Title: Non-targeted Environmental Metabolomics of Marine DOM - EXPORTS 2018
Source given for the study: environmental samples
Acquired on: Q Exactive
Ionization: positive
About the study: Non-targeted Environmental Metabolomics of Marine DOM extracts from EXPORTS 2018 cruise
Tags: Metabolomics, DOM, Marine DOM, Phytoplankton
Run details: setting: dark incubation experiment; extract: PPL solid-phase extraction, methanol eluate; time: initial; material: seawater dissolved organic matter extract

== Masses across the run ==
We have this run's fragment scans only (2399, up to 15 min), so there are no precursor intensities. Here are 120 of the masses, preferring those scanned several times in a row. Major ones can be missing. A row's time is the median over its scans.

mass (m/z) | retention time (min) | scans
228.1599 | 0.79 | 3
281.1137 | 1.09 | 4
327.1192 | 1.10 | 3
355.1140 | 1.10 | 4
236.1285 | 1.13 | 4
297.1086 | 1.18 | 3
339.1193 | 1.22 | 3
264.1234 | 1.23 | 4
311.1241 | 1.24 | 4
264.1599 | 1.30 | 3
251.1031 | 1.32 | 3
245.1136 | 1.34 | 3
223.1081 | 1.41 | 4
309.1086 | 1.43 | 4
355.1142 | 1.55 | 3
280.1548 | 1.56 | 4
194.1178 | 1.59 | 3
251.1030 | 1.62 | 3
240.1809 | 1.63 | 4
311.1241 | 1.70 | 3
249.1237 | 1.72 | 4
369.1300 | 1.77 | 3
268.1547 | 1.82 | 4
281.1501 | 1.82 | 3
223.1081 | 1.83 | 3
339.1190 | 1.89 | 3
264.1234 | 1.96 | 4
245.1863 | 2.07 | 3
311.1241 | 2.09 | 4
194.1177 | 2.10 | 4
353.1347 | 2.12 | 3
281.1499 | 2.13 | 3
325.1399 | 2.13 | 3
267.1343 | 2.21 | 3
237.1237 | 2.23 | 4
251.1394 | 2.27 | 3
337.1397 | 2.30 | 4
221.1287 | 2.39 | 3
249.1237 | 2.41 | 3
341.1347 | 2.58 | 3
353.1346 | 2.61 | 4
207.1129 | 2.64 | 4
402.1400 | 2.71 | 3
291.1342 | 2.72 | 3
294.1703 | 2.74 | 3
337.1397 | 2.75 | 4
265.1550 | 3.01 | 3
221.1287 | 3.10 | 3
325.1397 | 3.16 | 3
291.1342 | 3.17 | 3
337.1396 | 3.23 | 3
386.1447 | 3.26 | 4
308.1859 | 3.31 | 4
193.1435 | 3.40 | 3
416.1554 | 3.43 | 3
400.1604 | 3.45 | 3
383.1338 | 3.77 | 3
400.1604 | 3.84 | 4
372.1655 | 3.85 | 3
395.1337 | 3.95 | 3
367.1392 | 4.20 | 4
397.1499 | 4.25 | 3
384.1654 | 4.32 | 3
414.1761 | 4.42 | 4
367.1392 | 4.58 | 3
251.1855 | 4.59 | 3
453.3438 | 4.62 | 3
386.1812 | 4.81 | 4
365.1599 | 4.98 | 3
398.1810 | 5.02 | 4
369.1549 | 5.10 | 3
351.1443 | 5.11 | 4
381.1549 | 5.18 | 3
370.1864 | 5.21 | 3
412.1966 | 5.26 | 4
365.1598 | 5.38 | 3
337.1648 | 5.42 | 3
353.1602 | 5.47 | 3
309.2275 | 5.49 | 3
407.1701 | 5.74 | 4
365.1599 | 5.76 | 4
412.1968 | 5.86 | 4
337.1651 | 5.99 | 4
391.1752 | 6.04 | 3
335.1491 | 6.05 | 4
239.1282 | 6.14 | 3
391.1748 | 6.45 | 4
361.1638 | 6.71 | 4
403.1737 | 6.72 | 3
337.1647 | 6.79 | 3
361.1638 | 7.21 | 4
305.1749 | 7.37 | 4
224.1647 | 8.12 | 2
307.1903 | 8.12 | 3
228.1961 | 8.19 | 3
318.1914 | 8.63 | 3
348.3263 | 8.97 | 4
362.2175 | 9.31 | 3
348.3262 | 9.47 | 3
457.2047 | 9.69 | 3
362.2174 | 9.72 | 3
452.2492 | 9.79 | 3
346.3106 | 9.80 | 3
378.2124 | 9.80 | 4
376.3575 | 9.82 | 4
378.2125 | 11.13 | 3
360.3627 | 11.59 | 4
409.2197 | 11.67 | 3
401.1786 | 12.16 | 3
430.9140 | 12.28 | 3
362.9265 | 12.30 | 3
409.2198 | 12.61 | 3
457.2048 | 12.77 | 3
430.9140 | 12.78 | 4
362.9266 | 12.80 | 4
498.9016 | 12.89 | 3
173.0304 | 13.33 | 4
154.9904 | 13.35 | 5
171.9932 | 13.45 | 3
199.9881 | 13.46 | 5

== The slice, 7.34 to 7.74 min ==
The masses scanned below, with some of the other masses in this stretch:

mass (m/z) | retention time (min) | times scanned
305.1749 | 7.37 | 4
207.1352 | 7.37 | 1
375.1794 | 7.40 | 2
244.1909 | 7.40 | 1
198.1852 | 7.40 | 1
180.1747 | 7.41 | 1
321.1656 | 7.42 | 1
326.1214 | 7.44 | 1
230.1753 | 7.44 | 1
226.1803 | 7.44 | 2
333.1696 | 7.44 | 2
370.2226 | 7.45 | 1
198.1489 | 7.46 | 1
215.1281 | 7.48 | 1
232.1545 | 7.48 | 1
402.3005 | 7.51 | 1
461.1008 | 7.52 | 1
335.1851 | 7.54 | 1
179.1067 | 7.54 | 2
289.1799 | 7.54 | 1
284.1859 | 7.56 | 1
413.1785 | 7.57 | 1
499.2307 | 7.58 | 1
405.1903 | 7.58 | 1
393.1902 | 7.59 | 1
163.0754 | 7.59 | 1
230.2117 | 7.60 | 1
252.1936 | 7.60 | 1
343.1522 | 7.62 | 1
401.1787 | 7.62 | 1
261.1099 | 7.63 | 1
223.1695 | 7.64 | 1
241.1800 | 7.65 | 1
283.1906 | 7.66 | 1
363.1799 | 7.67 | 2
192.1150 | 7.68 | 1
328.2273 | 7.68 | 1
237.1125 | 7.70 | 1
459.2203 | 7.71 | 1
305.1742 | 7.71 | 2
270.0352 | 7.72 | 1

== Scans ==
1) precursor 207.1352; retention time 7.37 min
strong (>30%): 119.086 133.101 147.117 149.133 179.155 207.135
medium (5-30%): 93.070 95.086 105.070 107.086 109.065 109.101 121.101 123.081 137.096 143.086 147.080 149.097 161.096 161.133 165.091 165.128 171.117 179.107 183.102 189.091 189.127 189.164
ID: Low-mass fragments fit 165.128 C11H17O+, 149.097 C10H13O+, 137.096 C9H13O+, 133.101 C10H13+, 109.101 C8H13+, 95.086 C7H11+.

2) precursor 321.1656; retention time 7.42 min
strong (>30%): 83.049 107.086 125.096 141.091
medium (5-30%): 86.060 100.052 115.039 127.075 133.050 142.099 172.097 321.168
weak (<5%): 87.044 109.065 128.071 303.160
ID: C13H25N2O7+; most likely C13H21NO7 as [M+NH4]+. No structure assigned. This ion alone may not settle the call. Estimated probability 0.79.
Peak assignments:
- m/z 321.168 C13H25N2O7+ (precursor)
- m/z 172.097 C8H14NO3+ (C5H11NO4 lost)
- m/z 141.091 C8H13O2+ (C5H12N2O5 lost)
- m/z 133.050 C5H9O4+ (C8H16N2O3 lost)
- m/z 128.071 C6H10NO2+ (C7H15NO5 lost)
- m/z 127.075 C7H11O2+ (C6H14N2O5 lost)
- m/z 125.096 C8H13O+ (C5H12N2O6 lost)
- m/z 115.039 C5H7O3+
- m/z 107.086 C8H11+
- m/z 87.044 C4H7O2+
- m/z 86.060 C4H8NO+
- m/z 83.049 C5H7O+

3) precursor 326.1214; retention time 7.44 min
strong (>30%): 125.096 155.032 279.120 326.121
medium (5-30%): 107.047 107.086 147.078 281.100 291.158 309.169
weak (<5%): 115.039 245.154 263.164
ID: Comes out with scan 2, and the two masses fit one molecule, C13H21NO7, as [M+NH4]+ there and [M+Na]+ here. So this ion is probably C13H21NNaO7+.
Peak assignments:
- m/z 326.121 C13H21NNaO7+ (precursor)
- m/z 281.100 C12H18NaO6+ (CH3NO lost)
- m/z 155.032 C5H8NaO4+ (C8H13NO3 lost)
- m/z 147.078 C8H12NaO+ (C5H9NO6 lost)
- m/z 125.096 C8H13O+
- m/z 107.086 C8H11+
- m/z 107.047 C5H8NaO+

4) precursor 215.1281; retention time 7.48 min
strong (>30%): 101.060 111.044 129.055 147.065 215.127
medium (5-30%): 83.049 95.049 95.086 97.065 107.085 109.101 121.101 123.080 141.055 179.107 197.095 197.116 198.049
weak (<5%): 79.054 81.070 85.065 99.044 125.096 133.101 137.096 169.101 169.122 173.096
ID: Composition C11H19O4+; not identified further. Estimated probability 1.00.
Peak assignments:
- m/z 215.127 C11H19O4+ (precursor)
- m/z 179.107 C11H15O2+ (2 H2O lost)
- m/z 147.065 C6H11O4+ (C5H8 lost)
- m/z 141.055 C7H9O3+ (C4H10O lost)
- m/z 129.055 C6H9O3+ (C5H10O lost)
- m/z 125.096 C8H13O+ (C3H6O3 lost)
- m/z 121.101 C9H13+ (C2H6O4 lost)
- m/z 111.044 C6H7O2+ (C5H12O2 lost)
- m/z 109.101 C8H13+ (C3H6O4 lost)
- m/z 107.085 C8H11+ (C3H8O4 lost)
- m/z 101.060 C5H9O2+ (C6H10O2 lost)
- m/z 99.044 C5H7O2+ (C6H12O2 lost)
- m/z 97.065 C6H9O+ (C5H10O3 lost)
- m/z 95.086 C7H11+ (C4H8O4 lost)
- m/z 95.049 C6H7O+ (C5H12O3 lost)
- m/z 83.049 C5H7O+ (C6H12O3 lost)
- m/z 79.054 C6H7+ (C5H12O4 lost)

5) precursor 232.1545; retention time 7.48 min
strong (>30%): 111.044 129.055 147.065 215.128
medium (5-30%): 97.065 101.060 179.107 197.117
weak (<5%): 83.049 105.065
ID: Composition C11H22NO4+; not identified further. Estimated probability 1.00.
Peak assignments:
- m/z 215.128 C11H19O4+ (NH3 lost)
- m/z 197.117 C11H17O3+ (H2O + NH3 lost)
- m/z 179.107 C11H15O2+ (2 H2O + NH3 lost)
- m/z 147.065 C6H11O4+ (C5H11N lost)
- m/z 129.055 C6H9O3+ (C5H13NO lost)
- m/z 111.044 C6H7O2+
- m/z 101.060 C5H9O2+ (C6H13NO2 lost)
- m/z 97.065 C6H9O+ (C5H13NO3 lost)
- m/z 83.049 C5H7O+ (C6H15NO3 lost)

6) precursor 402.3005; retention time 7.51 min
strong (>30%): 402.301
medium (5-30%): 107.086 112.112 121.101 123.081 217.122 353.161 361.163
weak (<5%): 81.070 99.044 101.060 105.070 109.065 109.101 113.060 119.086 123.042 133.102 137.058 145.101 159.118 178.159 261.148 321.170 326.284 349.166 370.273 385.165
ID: Tentative composition C25H40NO3+. Estimated probability 0.57.
Peak assignments:
- m/z 402.301 C25H40NO3+ (precursor)
- m/z 326.284 C23H36N+ (C2H4O3 lost)
- m/z 261.148 C16H21O3+ (C9H19N lost)
- m/z 217.122 C14H17O2+ (C11H23NO lost)
- m/z 178.159 C12H20N+
- m/z 159.118 C12H15+
- m/z 145.101 C11H13+
- m/z 133.102 C10H13+
- m/z 121.101 C9H13+
- m/z 119.086 C9H11+
- m/z 113.060 C6H9O2+
- m/z 112.112 C7H14N+
- m/z 109.101 C8H13+
- m/z 109.065 C7H9O+
- m/z 107.086 C8H11+
- m/z 105.070 C8H9+
- m/z 101.060 C5H9O2+
- m/z 99.044 C5H7O2+
- m/z 81.070 C6H9+

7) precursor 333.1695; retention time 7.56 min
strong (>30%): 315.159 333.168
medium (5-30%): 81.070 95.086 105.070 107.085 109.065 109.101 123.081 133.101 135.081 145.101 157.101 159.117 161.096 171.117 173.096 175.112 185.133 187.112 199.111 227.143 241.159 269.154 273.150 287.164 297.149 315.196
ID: Composition C19H25O5+; not identified further. Estimated probability 1.00.
Peak assignments:
- m/z 333.168 C19H25O5+ (precursor)
- m/z 315.159 C19H23O4+ (H2O lost)
- m/z 297.149 C19H21O3+ (2 H2O lost)
- m/z 287.164 C18H23O3+ (CH2O2 lost)
- m/z 269.154 C18H21O2+ (CH2O2 + H2O lost)
- m/z 241.159 C17H21O+ (C2H4O4 lost)
- m/z 227.143 C16H19O+ (C3H6O4 lost)
- m/z 199.111 C14H15O+ (C5H10O4 lost)
- m/z 187.112 C13H15O+ (C6H10O4 lost)
- m/z 185.133 C14H17+ (C5H8O5 lost)
- m/z 175.112 C12H15O+ (C7H10O4 lost)
- m/z 173.096 C12H13O+ (C7H12O4 lost)
- m/z 171.117 C13H15+ (C6H10O5 lost)
- m/z 161.096 C11H13O+ (C8H12O4 lost)
- m/z 159.117 C12H15+ (C7H10O5 lost)
- m/z 157.101 C12H13+ (C7H12O5 lost)
- m/z 145.101 C11H13+ (C8H12O5 lost)
- m/z 135.081 C9H11O+ (C10H14O4 lost)
- m/z 133.101 C10H13+
- m/z 109.101 C8H13+
- m/z 109.065 C7H9O+
- m/z 107.085 C8H11+
- m/z 105.070 C8H9+
- m/z 95.086 C7H11+
- m/z 81.070 C6H9+

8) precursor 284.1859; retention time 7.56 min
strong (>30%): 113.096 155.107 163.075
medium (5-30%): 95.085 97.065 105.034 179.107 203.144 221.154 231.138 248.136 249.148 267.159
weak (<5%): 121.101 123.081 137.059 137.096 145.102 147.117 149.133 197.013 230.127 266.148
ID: Composition C15H26NO4+; not identified further. Estimated probability 1.00.
Peak assignments:
- m/z 267.159 C15H23O4+ (NH3 lost)
- m/z 249.148 C15H21O3+ (H2O + NH3 lost)
- m/z 231.138 C15H19O2+ (2 H2O + NH3 lost)
- m/z 221.154 C14H21O2+ (CH5NO2 lost)
- m/z 203.144 C14H19O+
- m/z 179.107 C11H15O2+ (C4H11NO2 lost)
- m/z 155.107 C9H15O2+ (C6H11NO2 lost)
- m/z 113.096 C7H13O+ (C8H13NO3 lost)
- m/z 105.034 C7H5O+
- m/z 97.065 C6H9O+ (C9H17NO3 lost)
- m/z 95.085 C7H11+ (C8H15NO4 lost)

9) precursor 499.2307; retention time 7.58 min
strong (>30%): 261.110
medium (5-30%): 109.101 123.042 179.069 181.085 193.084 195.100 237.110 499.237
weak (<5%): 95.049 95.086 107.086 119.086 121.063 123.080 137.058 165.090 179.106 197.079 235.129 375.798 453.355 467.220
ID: Tentative composition C26H36NaO8+. Estimated probability 0.88.
Peak assignments:
- m/z 261.110 C13H18NaO4+
- m/z 237.110 C11H18NaO4+
- m/z 197.079 C8H14NaO4+
- m/z 195.100 C9H16NaO3+
- m/z 193.084 C9H14NaO3+
- m/z 179.106 C11H15O2+
- m/z 137.058 C6H10NaO2+
- m/z 123.042 C5H8NaO2+
- m/z 109.101 C8H13+
- m/z 107.086 C8H11+

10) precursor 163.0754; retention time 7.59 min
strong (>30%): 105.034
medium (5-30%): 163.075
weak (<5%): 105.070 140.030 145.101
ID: Composition C10H11O2+; not identified further. Estimated probability 1.00.
Peak assignments:
- m/z 163.075 C10H11O2+ (precursor)
- m/z 105.034 C7H5O+ (C3H6O lost)

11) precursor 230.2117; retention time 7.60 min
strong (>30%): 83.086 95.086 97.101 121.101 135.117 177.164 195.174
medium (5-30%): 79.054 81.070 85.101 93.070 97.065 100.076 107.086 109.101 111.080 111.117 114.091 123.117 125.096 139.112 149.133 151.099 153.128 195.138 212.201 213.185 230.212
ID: Composition C13H28NO2+; not identified further. Estimated probability 0.99. Class: Fatty Acyls.
Peak assignments:
- m/z 230.212 C13H28NO2+ (precursor)
- m/z 213.185 C13H25O2+ (NH3 lost)
- m/z 212.201 C13H26NO+ (H2O lost)
- m/z 195.174 C13H23O+ (H2O + NH3 lost)
- m/z 177.164 C13H21+ (2 H2O + NH3 lost)
- m/z 153.128 C10H17O+
- m/z 149.133 C11H17+
- m/z 135.117 C10H15+
- m/z 125.096 C8H13O+
- m/z 123.117 C9H15+
- m/z 121.101 C9H13+
- m/z 114.091 C6H12NO+ (C7H16O lost)
- m/z 111.117 C8H15+ (C5H13NO2 lost)
- m/z 111.080 C7H11O+
- m/z 109.101 C8H13+
- m/z 107.086 C8H11+
- m/z 100.076 C5H10NO+ (C8H18O lost)
- m/z 97.101 C7H13+ (C6H15NO2 lost)
- m/z 97.065 C6H9O+
- m/z 95.086 C7H11+
- m/z 93.070 C7H9+
- m/z 85.101 C6H13+ (C7H15NO2 lost)
- m/z 83.086 C6H11+ (C7H17NO2 lost)
- m/z 81.070 C6H9+
- m/z 79.054 C6H7+

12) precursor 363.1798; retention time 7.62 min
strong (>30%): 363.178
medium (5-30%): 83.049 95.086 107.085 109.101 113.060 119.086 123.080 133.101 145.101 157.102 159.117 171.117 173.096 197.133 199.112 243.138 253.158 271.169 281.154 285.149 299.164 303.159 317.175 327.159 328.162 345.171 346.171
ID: C20H27O6+; most likely C20H26O6 as [M+H]+. No structure assigned. Estimated probability 0.83.
Peak assignments:
- m/z 363.178 C20H27O6+ (precursor)
- m/z 345.171 C20H25O5+ (H2O lost)
- m/z 327.159 C20H23O4+ (2 H2O lost)
- m/z 317.175 C19H25O4+ (CH2O2 lost)
- m/z 303.159 C18H23O4+ (C2H4O2 lost)
- m/z 299.164 C19H23O3+ (CH2O2 + H2O lost)
- m/z 285.149 C18H21O3+ (C2H6O3 lost)
- m/z 281.154 C19H21O2+
- m/z 271.169 C18H23O2+ (C2H4O4 lost)
- m/z 253.158 C18H21O+ (C2H6O5 lost)
- m/z 243.138 C16H19O2+ (C4H8O4 lost)
- m/z 199.112 C14H15O+ (C6H12O5 lost)
- m/z 197.133 C15H17+ (C5H10O6 lost)
- m/z 173.096 C12H13O+ (C8H14O5 lost)
- m/z 171.117 C13H15+ (C7H12O6 lost)
- m/z 159.117 C12H15+
- m/z 157.102 C12H13+
- m/z 145.101 C11H13+
- m/z 133.101 C10H13+
- m/z 119.086 C9H11+
- m/z 113.060 C6H9O2+
- m/z 109.101 C8H13+
- m/z 107.085 C8H11+
- m/z 95.086 C7H11+
- m/z 83.049 C5H7O+

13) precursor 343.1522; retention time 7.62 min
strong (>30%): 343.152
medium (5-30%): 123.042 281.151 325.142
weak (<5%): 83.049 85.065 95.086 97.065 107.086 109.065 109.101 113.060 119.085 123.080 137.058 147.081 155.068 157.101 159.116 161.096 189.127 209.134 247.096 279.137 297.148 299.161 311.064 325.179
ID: C18H24NaO5+; most likely C18H24O5 as [M+Na]+. No structure assigned. Estimated probability 0.92.
Peak assignments:
- m/z 343.152 C18H24NaO5+ (precursor)
- m/z 325.142 C18H22NaO4+ (H2O lost)
- m/z 299.161 C17H24NaO3+ (CO2 lost)
- m/z 281.151 C17H22NaO2+ (CH2O3 lost)
- m/z 247.096 C14H15O4+ (C4H9NaO lost)
- m/z 209.134 C16H17+
- m/z 189.127 C13H17O+ (C5H7NaO4 lost)
- m/z 161.096 C11H13O+ (C7H11NaO4 lost)
- m/z 159.116 C12H15+ (C6H9NaO5 lost)
- m/z 157.101 C12H13+ (C6H11NaO5 lost)
- m/z 155.068 C6H12NaO3+ (C12H12O2 lost)
- m/z 147.081 C10H11O+ (C8H13NaO4 lost)
- m/z 137.058 C6H10NaO2+
- m/z 123.042 C5H8NaO2+
- m/z 119.085 C9H11+
- m/z 113.060 C6H9O2+
- m/z 109.101 C8H13+
- m/z 109.065 C7H9O+
- m/z 107.086 C8H11+
- m/z 97.065 C6H9O+
- m/z 95.086 C7H11+
- m/z 85.065 C5H9O+
- m/z 83.049 C5H7O+

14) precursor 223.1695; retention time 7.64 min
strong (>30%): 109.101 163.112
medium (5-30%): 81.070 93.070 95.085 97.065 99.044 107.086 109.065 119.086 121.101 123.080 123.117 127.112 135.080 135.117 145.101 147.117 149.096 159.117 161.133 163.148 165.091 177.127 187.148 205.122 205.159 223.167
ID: Composition C14H23O2+; not identified further. Estimated probability 1.00.
Peak assignments:
- m/z 205.159 C14H21O+ (H2O lost)
- m/z 187.148 C14H19+ (2 H2O lost)
- m/z 177.127 C12H17O+ (C2H6O lost)
- m/z 165.091 C10H13O2+ (C4H10 lost)
- m/z 163.148 C12H19+ (C2H4O2 lost)
- m/z 163.112 C11H15O+ (C3H8O lost)
- m/z 161.133 C12H17+ (C2H6O2 lost)
- m/z 159.117 C12H15+
- m/z 149.096 C10H13O+ (C4H10O lost)
- m/z 147.117 C11H15+ (C3H8O2 lost)
- m/z 145.101 C11H13+
- m/z 135.117 C10H15+ (C4H8O2 lost)
- m/z 135.080 C9H11O+ (C5H12O lost)
- m/z 127.112 C8H15O+ (C6H8O lost)
- m/z 123.117 C9H15+ (C5H8O2 lost)
- m/z 121.101 C9H13+ (C5H10O2 lost)
- m/z 119.086 C9H11+ (C5H12O2 lost)
- m/z 109.101 C8H13+ (C6H10O2 lost)
- m/z 109.065 C7H9O+ (C7H14O lost)
- m/z 107.086 C8H11+ (C6H12O2 lost)
- m/z 99.044 C5H7O2+ (C9H16 lost)
- m/z 97.065 C6H9O+ (C8H14O lost)
- m/z 95.085 C7H11+ (C7H12O2 lost)
- m/z 93.070 C7H9+ (C7H14O2 lost)
- m/z 81.070 C6H9+ (C8H14O2 lost)

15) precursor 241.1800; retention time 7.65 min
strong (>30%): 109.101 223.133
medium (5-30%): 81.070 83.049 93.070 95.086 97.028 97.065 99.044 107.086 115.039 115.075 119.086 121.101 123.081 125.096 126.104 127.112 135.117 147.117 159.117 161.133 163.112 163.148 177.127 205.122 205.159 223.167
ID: C14H25O3+; most likely C14H24O3 as [M+H]+. No structure assigned. Estimated probability 0.83.
Peak assignments:
- m/z 205.159 C14H21O+ (2 H2O lost)
- m/z 177.127 C12H17O+
- m/z 163.148 C12H19+ (C2H6O3 lost)
- m/z 163.112 C11H15O+
- m/z 161.133 C12H17+
- m/z 159.117 C12H15+
- m/z 147.117 C11H15+
- m/z 135.117 C10H15+ (C4H10O3 lost)
- m/z 127.112 C8H15O+ (C6H10O2 lost)
- m/z 125.096 C8H13O+ (C6H12O2 lost)
- m/z 121.101 C9H13+ (C5H12O3 lost)
- m/z 119.086 C9H11+
- m/z 115.075 C6H11O2+ (C8H14O lost)
- m/z 115.039 C5H7O3+ (C9H18 lost)
- m/z 109.101 C8H13+ (C6H12O3 lost)
- m/z 107.086 C8H11+ (C6H14O3 lost)
- m/z 99.044 C5H7O2+ (C9H18O lost)
- m/z 97.065 C6H9O+ (C8H16O2 lost)
- m/z 97.028 C5H5O2+ (C9H20O lost)
- m/z 95.086 C7H11+ (C7H14O3 lost)
- m/z 93.070 C7H9+ (C7H16O3 lost)
- m/z 83.049 C5H7O+ (C9H18O2 lost)
- m/z 81.070 C6H9+ (C8H16O3 lost)

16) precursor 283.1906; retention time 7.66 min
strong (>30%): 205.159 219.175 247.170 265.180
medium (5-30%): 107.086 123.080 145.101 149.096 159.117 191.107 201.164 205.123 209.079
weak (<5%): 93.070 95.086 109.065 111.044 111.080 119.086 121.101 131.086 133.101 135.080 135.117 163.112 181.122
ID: C16H27O4+; most likely C16H26O4 as [M+H]+. No structure assigned. Estimated probability 0.98.
Peak assignments:
- m/z 265.180 C16H25O3+ (H2O lost)
- m/z 247.170 C16H23O2+ (2 H2O lost)
- m/z 219.175 C15H23O+ (CH2O2 + H2O lost)
- m/z 205.159 C14H21O+ (C2H6O3 lost)
- m/z 205.123 C13H17O2+
- m/z 201.164 C15H21+
- m/z 163.112 C11H15O+ (C5H12O3 lost)
- m/z 149.096 C10H13O+ (C6H14O3 lost)
- m/z 145.101 C11H13+
- m/z 133.101 C10H13+ (C6H14O4 lost)
- m/z 121.101 C9H13+ (C7H14O4 lost)
- m/z 111.044 C6H7O2+ (C10H20O2 lost)
- m/z 107.086 C8H11+ (C8H16O4 lost)
- m/z 93.070 C7H9+ (C9H18O4 lost)

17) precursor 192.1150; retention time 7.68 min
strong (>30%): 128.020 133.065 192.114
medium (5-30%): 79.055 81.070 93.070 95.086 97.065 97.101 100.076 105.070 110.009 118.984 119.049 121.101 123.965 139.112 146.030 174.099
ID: Tentative composition C9H19ClNO+. This scan alone may not settle the call.

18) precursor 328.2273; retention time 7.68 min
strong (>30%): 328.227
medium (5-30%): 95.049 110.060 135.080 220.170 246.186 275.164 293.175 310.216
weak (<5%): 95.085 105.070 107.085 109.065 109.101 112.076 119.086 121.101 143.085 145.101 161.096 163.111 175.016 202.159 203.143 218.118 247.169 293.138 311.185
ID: Composition C21H30NO2+; not identified further. Estimated probability 0.91.
Peak assignments:
- m/z 328.227 C21H30NO2+ (precursor)
- m/z 310.216 C21H28NO+ (H2O lost)
- m/z 247.169 C16H23O2+ (C5H7N lost)
- m/z 246.186 C16H24NO+ (C5H6O lost)
- m/z 220.170 C14H22NO+ (C7H8O lost)
- m/z 218.118 C13H16NO2+ (C8H14 lost)
- m/z 203.143 C14H19O+ (C7H11NO lost)
- m/z 202.159 C14H20N+ (C7H10O2 lost)
- m/z 163.111 C11H15O+ (C10H15NO lost)
- m/z 161.096 C11H13O+ (C10H17NO lost)
- m/z 145.101 C11H13+ (C10H17NO2 lost)
- m/z 143.085 C11H11+ (C10H19NO2 lost)
- m/z 135.080 C9H11O+ (C12H19NO lost)
- m/z 121.101 C9H13+
- m/z 119.086 C9H11+
- m/z 112.076 C6H10NO+
- m/z 110.060 C6H8NO+
- m/z 109.101 C8H13+
- m/z 109.065 C7H9O+
- m/z 107.085 C8H11+
- m/z 105.070 C8H9+
- m/z 95.085 C7H11+
- m/z 95.049 C6H7O+

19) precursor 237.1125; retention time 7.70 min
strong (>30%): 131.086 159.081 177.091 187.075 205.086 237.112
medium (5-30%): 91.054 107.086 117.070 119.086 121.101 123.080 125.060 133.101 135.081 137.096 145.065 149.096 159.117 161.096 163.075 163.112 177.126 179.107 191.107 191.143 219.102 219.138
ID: Composition C13H17O4+; not identified further. Estimated probability 1.00.
Peak assignments:
- m/z 237.112 C13H17O4+ (precursor)
- m/z 219.102 C13H15O3+ (H2O lost)
- m/z 205.086 C12H13O3+ (CH4O lost)
- m/z 191.107 C12H15O2+ (CH2O2 lost)
- m/z 187.075 C12H11O2+
- m/z 179.107 C11H15O2+ (C2H2O2 lost)
- m/z 177.091 C11H13O2+ (C2H4O2 lost)
- m/z 163.112 C11H15O+ (C2H2O3 lost)
- m/z 163.075 C10H11O2+ (C3H6O2 lost)
- m/z 161.096 C11H13O+ (C2H4O3 lost)
- m/z 159.117 C12H15+ (CH2O4 lost)
- m/z 159.081 C11H11O+ (C2H6O3 lost)
- m/z 149.096 C10H13O+ (C3H4O3 lost)
- m/z 145.065 C10H9O+ (C3H8O3 lost)
- m/z 137.096 C9H13O+ (C4H4O3 lost)
- m/z 135.081 C9H11O+ (C4H6O3 lost)
- m/z 133.101 C10H13+ (C3H4O4 lost)
- m/z 131.086 C10H11+ (C3H6O4 lost)
- m/z 125.060 C7H9O2+ (C6H8O2 lost)
- m/z 121.101 C9H13+ (C4H4O4 lost)
- m/z 119.086 C9H11+ (C4H6O4 lost)
- m/z 117.070 C9H9+ (C4H8O4 lost)
- m/z 107.086 C8H11+ (C5H6O4 lost)
- m/z 91.054 C7H7+ (C6H10O4 lost)

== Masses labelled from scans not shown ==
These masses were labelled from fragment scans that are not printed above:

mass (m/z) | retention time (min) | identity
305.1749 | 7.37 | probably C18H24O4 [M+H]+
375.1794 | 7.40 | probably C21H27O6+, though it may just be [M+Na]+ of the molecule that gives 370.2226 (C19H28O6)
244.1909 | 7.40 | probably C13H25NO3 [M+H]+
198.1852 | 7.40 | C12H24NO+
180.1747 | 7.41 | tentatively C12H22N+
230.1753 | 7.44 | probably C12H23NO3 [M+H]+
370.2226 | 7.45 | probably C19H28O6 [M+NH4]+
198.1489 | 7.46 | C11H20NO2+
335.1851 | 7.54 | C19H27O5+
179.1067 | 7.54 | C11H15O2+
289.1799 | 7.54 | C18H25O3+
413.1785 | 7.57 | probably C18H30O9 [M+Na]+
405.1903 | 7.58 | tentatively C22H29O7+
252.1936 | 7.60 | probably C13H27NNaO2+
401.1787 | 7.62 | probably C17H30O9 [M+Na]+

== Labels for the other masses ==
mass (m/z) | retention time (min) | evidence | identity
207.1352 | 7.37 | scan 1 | unassigned
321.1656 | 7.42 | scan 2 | probably C13H21NO7 [M+NH4]+
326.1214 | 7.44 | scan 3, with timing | probably [M+Na]+ of the molecule that gives 321.1656 (C13H21NO7)
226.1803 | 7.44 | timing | probably [M+H-H2O]+ of the molecule that gives 244.1909 (C13H25NO3)
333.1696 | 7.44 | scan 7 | C19H25O5+
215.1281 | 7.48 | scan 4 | C11H19O4+
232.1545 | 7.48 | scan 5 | C11H22NO4+
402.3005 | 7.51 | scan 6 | tentatively C25H40NO3+
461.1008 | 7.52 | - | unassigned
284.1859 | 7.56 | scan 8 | C15H26NO4+
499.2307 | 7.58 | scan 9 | tentatively C26H36NaO8+
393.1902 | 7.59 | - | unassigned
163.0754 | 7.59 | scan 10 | C10H11O2+
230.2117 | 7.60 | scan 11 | C13H28NO2+
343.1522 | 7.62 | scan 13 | probably C18H24O5 [M+Na]+
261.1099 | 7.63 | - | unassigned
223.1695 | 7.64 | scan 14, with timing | probably [M+H-H2O]+ of the molecule that gives 241.1800 (C14H24O3)
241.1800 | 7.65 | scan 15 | probably C14H24O3 [M+H]+
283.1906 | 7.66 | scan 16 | probably C16H26O4 [M+H]+
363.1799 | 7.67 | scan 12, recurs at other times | probably C20H26O6 [M+H]+ (perhaps background, or a peak's tail)
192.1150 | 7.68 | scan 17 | tentatively C9H19ClNO+
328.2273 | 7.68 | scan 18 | C21H30NO2+
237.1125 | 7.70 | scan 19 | C13H17O4+
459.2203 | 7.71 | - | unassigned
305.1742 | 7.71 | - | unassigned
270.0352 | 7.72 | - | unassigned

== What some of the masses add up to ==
- At 7.40 min, 2 masses probably come from one molecule, C13H25NO3: 244.1909 [M+H]+ and 226.1803 [M+H-H2O]+.
- At 7.42 min, 2 masses probably come from one molecule, C13H21NO7: 321.1656 [M+NH4]+ and 326.1214 [M+Na]+.
- At 7.65 min, 2 masses probably come from one molecule, C14H24O3: 241.1800 [M+H]+ and 223.1695 [M+H-H2O]+.